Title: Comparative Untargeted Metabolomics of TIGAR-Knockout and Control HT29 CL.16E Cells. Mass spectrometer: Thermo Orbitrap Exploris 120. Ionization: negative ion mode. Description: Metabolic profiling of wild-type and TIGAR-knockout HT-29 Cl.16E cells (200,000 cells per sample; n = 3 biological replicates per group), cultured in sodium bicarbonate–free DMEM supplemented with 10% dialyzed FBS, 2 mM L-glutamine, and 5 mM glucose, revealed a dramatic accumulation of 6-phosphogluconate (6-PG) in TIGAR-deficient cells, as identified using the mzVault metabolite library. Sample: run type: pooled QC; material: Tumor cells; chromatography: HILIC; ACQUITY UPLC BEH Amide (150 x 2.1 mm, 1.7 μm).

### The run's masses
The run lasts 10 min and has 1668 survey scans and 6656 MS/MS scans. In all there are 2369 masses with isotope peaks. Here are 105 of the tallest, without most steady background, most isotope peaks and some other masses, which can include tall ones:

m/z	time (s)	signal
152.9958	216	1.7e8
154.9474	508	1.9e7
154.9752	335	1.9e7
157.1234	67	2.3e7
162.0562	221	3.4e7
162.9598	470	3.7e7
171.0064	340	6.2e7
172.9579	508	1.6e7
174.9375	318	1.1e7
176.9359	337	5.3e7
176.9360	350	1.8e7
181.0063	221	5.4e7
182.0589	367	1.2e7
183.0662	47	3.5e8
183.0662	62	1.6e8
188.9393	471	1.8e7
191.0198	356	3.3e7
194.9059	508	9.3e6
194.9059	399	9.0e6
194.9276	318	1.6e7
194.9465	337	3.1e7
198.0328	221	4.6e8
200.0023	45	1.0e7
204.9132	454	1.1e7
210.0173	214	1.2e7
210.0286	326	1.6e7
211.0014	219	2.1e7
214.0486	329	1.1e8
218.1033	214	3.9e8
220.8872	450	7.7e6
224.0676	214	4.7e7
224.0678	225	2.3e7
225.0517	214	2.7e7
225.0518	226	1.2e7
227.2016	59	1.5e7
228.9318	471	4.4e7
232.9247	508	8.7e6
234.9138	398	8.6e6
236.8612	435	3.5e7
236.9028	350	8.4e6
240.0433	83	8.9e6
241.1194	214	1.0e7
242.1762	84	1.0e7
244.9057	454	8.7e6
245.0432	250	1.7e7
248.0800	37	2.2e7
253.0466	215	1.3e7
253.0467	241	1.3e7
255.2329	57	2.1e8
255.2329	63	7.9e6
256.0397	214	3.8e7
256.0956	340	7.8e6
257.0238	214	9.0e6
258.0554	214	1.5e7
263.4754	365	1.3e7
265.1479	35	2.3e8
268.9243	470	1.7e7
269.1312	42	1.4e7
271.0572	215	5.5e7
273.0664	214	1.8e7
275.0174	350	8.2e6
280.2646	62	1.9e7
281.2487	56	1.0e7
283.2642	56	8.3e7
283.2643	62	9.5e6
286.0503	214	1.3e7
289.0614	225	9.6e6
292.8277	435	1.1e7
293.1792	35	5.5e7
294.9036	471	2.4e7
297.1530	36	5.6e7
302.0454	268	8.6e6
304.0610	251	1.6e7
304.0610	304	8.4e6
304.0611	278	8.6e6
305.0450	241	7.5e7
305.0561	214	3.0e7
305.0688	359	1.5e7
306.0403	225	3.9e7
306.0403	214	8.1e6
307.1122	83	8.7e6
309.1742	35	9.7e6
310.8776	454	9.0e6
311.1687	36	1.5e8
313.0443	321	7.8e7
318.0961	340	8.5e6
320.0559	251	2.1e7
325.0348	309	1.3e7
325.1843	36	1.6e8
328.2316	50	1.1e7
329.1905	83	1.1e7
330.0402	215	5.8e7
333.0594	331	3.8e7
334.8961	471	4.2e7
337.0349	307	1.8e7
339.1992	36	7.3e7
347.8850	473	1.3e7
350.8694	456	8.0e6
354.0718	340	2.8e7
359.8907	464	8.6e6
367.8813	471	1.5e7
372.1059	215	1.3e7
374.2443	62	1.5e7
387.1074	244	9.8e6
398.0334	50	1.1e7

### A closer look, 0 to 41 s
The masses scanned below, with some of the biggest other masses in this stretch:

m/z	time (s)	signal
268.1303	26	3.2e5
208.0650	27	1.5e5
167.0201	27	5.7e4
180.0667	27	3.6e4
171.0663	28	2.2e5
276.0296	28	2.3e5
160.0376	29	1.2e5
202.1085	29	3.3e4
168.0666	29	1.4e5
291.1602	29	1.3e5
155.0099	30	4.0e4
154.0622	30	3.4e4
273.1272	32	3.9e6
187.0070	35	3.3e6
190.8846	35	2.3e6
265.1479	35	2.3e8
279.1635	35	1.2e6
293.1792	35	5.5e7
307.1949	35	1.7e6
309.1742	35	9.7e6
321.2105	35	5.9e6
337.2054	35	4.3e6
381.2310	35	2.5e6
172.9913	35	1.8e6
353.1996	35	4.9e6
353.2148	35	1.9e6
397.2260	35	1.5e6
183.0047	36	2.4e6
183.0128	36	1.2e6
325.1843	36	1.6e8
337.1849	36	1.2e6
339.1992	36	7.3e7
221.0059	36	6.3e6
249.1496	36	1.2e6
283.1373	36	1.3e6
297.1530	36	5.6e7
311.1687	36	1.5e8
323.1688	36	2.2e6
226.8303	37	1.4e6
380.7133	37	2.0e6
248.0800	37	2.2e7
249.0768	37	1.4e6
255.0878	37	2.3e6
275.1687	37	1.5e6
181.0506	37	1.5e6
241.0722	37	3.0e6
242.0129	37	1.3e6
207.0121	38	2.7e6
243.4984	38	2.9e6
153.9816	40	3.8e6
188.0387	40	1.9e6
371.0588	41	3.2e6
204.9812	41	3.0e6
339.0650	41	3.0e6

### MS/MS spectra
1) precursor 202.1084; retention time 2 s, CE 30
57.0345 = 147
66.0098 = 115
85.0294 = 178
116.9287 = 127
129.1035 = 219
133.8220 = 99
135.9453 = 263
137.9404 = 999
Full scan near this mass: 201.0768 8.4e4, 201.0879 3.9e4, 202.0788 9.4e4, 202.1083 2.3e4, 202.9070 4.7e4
Best ion formula, uncertain: C9H16NO4-. The spectrum may be mixed.

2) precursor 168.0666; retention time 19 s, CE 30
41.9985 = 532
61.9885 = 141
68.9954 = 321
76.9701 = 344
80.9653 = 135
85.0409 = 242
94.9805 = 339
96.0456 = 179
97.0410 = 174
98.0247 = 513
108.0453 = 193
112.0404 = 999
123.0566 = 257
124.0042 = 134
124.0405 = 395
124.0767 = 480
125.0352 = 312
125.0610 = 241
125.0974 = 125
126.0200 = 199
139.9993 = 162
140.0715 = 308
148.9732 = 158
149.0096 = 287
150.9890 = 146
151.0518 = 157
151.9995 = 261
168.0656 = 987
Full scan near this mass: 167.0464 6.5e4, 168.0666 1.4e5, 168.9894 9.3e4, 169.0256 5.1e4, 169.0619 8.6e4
Best ion formula, uncertain: C8H10NO3-.
Fragment ions:
41.9985: CNO-
96.0456: C5H6NO- loss of C3H4O2
98.0247: C4H4NO2- loss of C4H6O
108.0453: C6H6NO- loss of C2H4O2
112.0404: C5H6NO2- loss of C3H4O
124.0405: C6H6NO2- loss of C2H4O
124.0767: C7H10NO- loss of CO2
125.0610: C7H9O2- loss of HNCO
126.0200: C5H4NO3- loss of C3H6
140.0715: C7H10NO2- loss of CO
168.0656: C8H10NO3- (precursor)

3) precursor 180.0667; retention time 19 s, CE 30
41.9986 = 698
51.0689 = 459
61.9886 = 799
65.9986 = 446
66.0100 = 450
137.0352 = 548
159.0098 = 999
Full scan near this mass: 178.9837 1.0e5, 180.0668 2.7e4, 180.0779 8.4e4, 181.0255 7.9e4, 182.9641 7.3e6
Best ion formula, uncertain: C9H10NO3-. The spectrum may be mixed.

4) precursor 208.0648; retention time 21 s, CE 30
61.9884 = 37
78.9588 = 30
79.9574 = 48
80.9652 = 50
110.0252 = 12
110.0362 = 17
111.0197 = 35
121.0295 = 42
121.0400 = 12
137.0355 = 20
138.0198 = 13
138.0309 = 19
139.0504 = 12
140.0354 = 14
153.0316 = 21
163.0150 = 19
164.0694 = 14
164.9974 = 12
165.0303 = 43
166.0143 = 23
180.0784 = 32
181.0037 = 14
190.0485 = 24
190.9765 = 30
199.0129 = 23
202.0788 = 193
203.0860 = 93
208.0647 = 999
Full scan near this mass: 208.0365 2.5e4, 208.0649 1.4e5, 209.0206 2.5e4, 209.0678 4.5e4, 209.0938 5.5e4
Unassigned.

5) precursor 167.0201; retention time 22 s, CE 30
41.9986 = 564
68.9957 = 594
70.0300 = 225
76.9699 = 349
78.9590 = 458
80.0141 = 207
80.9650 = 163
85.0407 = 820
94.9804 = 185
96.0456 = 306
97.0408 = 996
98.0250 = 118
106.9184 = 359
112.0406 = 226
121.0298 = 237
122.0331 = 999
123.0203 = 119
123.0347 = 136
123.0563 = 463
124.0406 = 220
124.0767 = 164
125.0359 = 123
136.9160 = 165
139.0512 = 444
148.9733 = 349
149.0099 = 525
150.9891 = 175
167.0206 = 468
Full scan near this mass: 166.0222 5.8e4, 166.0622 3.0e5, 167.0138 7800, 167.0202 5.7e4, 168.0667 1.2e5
Mass differences fit H2O to 149.0099. Small ions: 123.0203 C5H3N2O2-, 112.0406 C5H6NO2-, 98.0250 C4H4NO2-, 96.0456 C5H6NO-. The spectrum may be mixed.

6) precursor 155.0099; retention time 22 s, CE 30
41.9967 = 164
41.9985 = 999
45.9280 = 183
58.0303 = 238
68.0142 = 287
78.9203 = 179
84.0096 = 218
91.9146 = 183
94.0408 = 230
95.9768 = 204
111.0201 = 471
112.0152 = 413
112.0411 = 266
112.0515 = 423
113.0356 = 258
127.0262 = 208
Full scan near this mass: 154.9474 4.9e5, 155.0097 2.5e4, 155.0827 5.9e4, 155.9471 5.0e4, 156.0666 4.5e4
Mass differences fit CO2 to 111.0201. Small ions: 111.0201 C4H3N2O2-, 68.0142 C3H2NO-. The spectrum may be mixed.

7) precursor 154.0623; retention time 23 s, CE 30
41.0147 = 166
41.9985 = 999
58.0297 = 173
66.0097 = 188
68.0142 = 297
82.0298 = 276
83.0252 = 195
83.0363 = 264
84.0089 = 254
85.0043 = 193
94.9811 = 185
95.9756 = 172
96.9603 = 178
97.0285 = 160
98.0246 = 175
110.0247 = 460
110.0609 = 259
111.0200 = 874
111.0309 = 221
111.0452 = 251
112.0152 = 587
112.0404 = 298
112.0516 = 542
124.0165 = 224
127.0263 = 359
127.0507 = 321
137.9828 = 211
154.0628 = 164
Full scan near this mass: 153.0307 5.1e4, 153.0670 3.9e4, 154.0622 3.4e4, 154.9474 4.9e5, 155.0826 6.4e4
Ion formula C6H8N3O2-; adduct and structure open.
Fragment ions:
41.9985: CNO-
58.0297: C2H4NO- loss of C4H4N2O
68.0142: C3H2NO- loss of C3H6N2O
82.0298: C4H4NO- loss of C2H4N2O
83.0252: C3H3N2O- loss of C3H5NO
84.0089: C3H2NO2- loss of C3H6N2
85.0043: C2HN2O2- loss of C4H7N
98.0246: C4H4NO2- loss of C2H4N2
110.0247: C5H4NO2- loss of CH4N2
111.0200: C4H3N2O2- loss of C2H5N
112.0152: C3H2N3O2- loss of C3H6
112.0404: C5H6NO2- loss of CH2N2
112.0516: C4H6N3O- loss of C2H2O
127.0507: C5H7N2O2- loss of HCN
154.0628: C6H8N3O2- (precursor)

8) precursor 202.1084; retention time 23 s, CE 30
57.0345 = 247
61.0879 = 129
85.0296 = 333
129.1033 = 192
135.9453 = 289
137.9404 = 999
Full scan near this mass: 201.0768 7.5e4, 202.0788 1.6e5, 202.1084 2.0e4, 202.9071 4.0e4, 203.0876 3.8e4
Best ion formula, uncertain: C9H16NO4-. The spectrum may be mixed.

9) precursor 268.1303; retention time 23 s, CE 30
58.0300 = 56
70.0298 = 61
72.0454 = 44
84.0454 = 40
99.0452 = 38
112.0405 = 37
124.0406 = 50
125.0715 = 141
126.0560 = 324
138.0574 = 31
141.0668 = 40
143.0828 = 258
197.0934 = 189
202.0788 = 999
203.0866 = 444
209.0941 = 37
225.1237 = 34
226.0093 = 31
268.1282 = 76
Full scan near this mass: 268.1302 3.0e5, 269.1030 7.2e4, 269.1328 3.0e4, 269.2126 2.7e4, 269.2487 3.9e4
Small ions: 143.0828 C6H11N2O2-, 126.0560 C6H8NO2-, 124.0406 C6H6NO2-, 70.0298 C3H4NO-, 58.0300 C2H4NO-.

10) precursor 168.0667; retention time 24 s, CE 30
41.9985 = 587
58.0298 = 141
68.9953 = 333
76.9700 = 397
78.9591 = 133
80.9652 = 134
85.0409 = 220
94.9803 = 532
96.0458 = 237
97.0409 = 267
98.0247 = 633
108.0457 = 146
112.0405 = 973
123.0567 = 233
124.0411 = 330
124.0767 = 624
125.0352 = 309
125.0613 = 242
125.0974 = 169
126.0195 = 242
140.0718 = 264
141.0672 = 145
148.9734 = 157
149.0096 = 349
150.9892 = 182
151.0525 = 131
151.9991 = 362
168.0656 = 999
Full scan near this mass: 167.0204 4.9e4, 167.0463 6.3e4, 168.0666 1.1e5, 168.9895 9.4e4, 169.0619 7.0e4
Best ion formula, uncertain: C8H10NO3-. The spectrum may be mixed.
Fragment ions:
41.9985: CNO-
58.0298: C2H4NO-
96.0458: C5H6NO- loss of C3H4O2
98.0247: C4H4NO2- loss of C4H6O
108.0457: C6H6NO- loss of C2H4O2
112.0405: C5H6NO2- loss of C3H4O
124.0411: C6H6NO2- loss of C2H4O
124.0767: C7H10NO- loss of CO2
125.0613: C7H9O2- loss of HNCO
126.0195: C5H4NO3- loss of C3H6
140.0718: C7H10NO2- loss of CO
168.0656: C8H10NO3- (precursor)

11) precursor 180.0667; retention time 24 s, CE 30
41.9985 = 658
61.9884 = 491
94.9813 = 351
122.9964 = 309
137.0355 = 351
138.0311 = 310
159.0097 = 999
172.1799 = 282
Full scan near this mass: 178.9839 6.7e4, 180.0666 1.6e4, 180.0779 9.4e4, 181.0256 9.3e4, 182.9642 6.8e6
Best ion formula, uncertain: C9H10NO3-. This ion alone may not settle the call. The spectrum may be mixed.

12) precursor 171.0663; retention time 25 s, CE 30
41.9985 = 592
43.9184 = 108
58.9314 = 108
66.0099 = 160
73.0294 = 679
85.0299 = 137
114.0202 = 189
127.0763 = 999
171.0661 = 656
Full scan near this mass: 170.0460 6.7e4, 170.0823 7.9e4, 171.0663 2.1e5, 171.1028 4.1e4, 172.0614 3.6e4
Likely formula C8H12O4 ([M-H]-, ion C8H11O4-).
Fragment ions:
73.0294: C3H5O2- loss of C5H6O2
85.0299: C4H5O2- loss of C4H6O2
127.0763: C7H11O2- loss of CO2
171.0661: C8H11O4- (precursor)

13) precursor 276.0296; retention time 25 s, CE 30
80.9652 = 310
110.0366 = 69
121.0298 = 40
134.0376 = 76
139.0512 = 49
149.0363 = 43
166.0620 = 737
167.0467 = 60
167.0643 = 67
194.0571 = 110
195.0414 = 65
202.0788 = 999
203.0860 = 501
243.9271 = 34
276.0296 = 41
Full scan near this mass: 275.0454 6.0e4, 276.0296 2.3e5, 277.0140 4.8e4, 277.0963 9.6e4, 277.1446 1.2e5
Best ion formula, uncertain: C8H10N3O6S-. Much of the strong signal is not assigned to this ion.

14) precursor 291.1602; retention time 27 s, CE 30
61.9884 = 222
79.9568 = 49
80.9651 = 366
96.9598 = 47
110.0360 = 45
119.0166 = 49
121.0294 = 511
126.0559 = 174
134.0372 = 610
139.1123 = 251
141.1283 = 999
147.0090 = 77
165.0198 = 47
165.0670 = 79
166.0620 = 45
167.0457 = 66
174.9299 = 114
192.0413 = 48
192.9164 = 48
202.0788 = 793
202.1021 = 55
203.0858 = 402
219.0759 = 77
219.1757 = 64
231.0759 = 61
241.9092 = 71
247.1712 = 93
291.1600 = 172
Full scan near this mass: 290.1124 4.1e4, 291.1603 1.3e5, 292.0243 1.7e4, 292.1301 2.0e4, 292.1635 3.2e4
Ion formula C17H23O4-; adduct and structure open. Likely class: Benzene and substituted derivatives.
Fragment ions:
121.0294: C7H5O2-
134.0372: C8H6O2-•
139.1123: C9H15O-
141.1283: C9H17O-
165.0198: C8H5O4-
219.1757: C15H23O- loss of C2O3
247.1712: C16H23O2- loss of CO2
291.1600: C17H23O4- (precursor)

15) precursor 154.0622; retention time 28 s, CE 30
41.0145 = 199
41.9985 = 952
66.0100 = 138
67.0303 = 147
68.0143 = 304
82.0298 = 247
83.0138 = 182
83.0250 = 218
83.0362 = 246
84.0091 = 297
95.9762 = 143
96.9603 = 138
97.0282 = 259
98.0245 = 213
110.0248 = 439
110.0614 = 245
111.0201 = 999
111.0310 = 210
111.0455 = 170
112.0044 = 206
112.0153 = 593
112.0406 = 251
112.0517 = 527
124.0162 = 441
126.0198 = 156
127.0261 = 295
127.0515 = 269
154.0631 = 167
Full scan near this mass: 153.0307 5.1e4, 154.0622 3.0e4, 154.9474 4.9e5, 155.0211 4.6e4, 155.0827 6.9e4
Ion formula C6H8N3O2-; adduct and structure open.
Fragment ions:
41.9985: CNO-
67.0303: C3H3N2- loss of C3H5NO2
68.0143: C3H2NO- loss of C3H6N2O
82.0298: C4H4NO- loss of C2H4N2O
83.0138: C4H3O2- loss of C2H5N3
83.0250: C3H3N2O- loss of C3H5NO
84.0091: C3H2NO2- loss of C3H6N2
97.0282: C3H3N3O-•
98.0245: C4H4NO2- loss of C2H4N2
110.0248: C5H4NO2- loss of CH4N2
111.0201: C4H3N2O2- loss of C2H5N
112.0153: C3H2N3O2- loss of C3H6
112.0406: C5H6NO2- loss of CH2N2
112.0517: C4H6N3O- loss of C2H2O
127.0515: C5H7N2O2- loss of HCN
154.0631: C6H8N3O2- (precursor)

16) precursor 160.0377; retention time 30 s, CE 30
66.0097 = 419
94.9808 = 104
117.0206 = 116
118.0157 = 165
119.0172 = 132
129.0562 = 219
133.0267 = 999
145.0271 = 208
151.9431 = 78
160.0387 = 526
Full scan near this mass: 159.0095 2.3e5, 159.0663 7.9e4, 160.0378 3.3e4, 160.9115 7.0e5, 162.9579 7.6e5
Likely formula C5H3N7 ([M-H]-, ion C5H2N7-).
Structure candidates for C5H3N7 [M-H]-, most likely first:
N#CNc1nc(N)nc(C#N)n1 (in silico) 0.06
[4-(cyanoamino)-1,3,5-triazin-2-yl]cyanamide, N#CNc1ncnc(NC#N)n1 0.06
something else 0.88

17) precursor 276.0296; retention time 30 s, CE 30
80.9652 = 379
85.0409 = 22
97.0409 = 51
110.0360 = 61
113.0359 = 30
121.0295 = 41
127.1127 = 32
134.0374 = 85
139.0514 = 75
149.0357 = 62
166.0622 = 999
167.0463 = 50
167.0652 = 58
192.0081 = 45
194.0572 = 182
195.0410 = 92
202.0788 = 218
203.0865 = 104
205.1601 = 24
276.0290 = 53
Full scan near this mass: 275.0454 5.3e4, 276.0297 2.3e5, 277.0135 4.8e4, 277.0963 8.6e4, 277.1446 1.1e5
Best ion formula, uncertain: C8H10N3O6S-.
Fragment ions:
80.9652: HO3S-
97.0409: C4H5N2O-
110.0360: C4H4N3O-
121.0295: C7H5O2-
139.0514: C6H7N2O2-
149.0357: C7H5N2O2-
166.0622: C7H8N3O2-
167.0463: C7H7N2O3-
192.0081: C4H6N3O4S- loss of C4H4O2
194.0572: C8H8N3O3- loss of H2O3S
195.0410: C8H7N2O4- loss of H3NO2S
276.0290: C8H10N3O6S- (precursor)

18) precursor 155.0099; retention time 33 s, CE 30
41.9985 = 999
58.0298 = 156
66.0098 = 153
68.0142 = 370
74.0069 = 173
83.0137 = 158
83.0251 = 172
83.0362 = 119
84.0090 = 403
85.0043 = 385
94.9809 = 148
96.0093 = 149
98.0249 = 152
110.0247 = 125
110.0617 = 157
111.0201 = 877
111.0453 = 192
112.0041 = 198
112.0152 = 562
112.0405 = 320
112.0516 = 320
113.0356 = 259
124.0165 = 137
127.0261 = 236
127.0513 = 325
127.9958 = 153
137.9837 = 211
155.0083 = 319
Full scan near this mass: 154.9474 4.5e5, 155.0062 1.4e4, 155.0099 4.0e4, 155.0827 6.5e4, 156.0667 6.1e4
Mass differences fit CO2 to 111.0201. Small ions: 112.0041 C4H2NO3-, 111.0201 C4H3N2O2-, 96.0093 C4H2NO2-, 84.0090 C3H2NO2-, 83.0251 C3H3N2O-, 83.0137 C4H3O2-, 68.0142 C3H2NO-. The spectrum may be mixed.

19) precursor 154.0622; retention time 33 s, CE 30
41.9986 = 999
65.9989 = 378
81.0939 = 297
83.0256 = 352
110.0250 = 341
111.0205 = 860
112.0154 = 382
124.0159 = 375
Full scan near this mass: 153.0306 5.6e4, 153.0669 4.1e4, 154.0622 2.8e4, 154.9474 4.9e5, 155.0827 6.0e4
Ion formula C6H8N3O2-; adduct and structure open.
Fragment ions:
41.9986: CNO-
65.9989: C3NO- loss of C3H8N2O
83.0256: C3H3N2O- loss of C3H5NO
110.0250: C5H4NO2- loss of CH4N2
111.0205: C4H3N2O2- loss of C2H5N
112.0154: C3H2N3O2- loss of C3H6
124.0159: C4H2N3O2- loss of C2H6

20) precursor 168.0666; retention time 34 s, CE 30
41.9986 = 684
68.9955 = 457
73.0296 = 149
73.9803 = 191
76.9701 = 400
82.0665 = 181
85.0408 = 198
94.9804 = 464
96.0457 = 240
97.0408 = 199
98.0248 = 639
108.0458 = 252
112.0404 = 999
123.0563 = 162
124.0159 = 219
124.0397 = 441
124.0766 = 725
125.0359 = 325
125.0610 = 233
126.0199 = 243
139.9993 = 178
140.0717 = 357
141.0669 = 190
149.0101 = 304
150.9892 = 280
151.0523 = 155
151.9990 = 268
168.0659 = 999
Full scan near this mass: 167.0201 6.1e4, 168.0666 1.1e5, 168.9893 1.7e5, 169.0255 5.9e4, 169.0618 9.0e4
Best ion formula, uncertain: C8H10NO3-.
Fragment ions:
41.9986: CNO-
73.0296: C3H5O2- loss of C5H5NO
82.0665: C5H8N- loss of C3H2O3
96.0457: C5H6NO- loss of C3H4O2
98.0248: C4H4NO2- loss of C4H6O
108.0458: C6H6NO- loss of C2H4O2
112.0404: C5H6NO2- loss of C3H4O
124.0159: C6H4O3-•
124.0397: C6H6NO2- loss of C2H4O
124.0766: C7H10NO- loss of CO2
125.0610: C7H9O2- loss of HNCO
126.0199: C5H4NO3- loss of C3H6
140.0717: C7H10NO2- loss of CO
168.0659: C8H10NO3- (precursor)

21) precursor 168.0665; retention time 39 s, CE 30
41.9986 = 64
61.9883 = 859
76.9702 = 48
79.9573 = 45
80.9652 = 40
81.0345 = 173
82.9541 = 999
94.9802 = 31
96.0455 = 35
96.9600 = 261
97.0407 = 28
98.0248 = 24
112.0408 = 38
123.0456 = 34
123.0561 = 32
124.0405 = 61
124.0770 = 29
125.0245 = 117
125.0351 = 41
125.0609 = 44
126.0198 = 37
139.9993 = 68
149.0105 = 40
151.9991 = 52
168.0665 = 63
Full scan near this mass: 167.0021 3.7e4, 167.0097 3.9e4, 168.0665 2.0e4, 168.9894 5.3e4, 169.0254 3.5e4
Best ion formula, uncertain: C8H10NO3-. A better scan would help confirm this. Much of the strong signal is not assigned to this ion. The spectrum may be mixed.

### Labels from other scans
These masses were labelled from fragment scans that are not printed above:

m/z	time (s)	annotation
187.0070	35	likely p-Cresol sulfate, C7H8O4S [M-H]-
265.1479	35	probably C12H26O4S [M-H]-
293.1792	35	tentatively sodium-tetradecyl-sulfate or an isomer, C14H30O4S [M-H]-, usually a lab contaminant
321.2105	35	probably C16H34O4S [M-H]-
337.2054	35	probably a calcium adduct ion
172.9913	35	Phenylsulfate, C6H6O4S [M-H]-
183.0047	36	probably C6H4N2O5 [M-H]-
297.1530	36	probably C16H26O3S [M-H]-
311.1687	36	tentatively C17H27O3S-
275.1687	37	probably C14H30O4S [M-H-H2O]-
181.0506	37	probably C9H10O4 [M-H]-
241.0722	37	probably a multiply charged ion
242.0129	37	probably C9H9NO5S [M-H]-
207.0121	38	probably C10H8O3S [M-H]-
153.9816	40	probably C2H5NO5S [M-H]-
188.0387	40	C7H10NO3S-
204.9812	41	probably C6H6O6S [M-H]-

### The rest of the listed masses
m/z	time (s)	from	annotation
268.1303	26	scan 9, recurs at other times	not assigned (perhaps background, or a peak's tail)
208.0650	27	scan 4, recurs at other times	not assigned (perhaps background, or a peak's tail)
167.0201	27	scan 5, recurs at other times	not assigned (perhaps background, or a peak's tail)
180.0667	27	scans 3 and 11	tentatively C9H10NO3- (the spectrum may be mixed)
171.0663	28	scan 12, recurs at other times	probably C8H12O4 [M-H]- (perhaps background, or a peak's tail)
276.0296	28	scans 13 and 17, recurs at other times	tentatively C8H10N3O6S- (the spectrum may be mixed) (perhaps background, or a peak's tail)
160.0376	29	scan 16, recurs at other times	probably C5H3N7 [M-H]- (perhaps background, or a peak's tail)
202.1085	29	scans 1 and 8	tentatively C9H16NO4- (the spectrum may be mixed)
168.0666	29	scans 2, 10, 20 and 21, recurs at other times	tentatively C8H10NO3- (perhaps background, or a peak's tail)
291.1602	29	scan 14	C17H23O4-
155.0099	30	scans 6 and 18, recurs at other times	not assigned (perhaps background, or a peak's tail)
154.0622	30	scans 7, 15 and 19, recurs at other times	C6H8N3O2- (perhaps background, or a peak's tail)
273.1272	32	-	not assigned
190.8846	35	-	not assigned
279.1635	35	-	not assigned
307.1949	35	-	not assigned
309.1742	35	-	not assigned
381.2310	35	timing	probably [M+CH3COO]- of the molecule that gives 321.2105 (C16H34O4S)
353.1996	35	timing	probably [M+CH3COO]- of the molecule that gives 293.1792 (tentatively sodium-tetradecyl-sulfate or an isomer), usually a lab contaminant
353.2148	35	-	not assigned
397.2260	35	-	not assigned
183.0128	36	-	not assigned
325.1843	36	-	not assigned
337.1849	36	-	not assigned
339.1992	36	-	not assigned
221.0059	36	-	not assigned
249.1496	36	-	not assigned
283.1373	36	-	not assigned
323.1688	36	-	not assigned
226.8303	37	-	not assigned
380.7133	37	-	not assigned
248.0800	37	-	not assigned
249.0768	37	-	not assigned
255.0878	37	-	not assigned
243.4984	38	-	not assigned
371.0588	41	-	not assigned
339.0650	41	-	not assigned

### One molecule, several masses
- At 35 s, 2 masses probably come from one molecule, tentatively sodium-tetradecyl-sulfate or an isomer (C14H30O4S), usually a lab contaminant: 293.1792 [M-H]- and 353.1996 [M+CH3COO]-.
- At 35 s, 2 masses probably come from one molecule, C16H34O4S: 321.2105 [M-H]- and 381.2310 [M+CH3COO]-.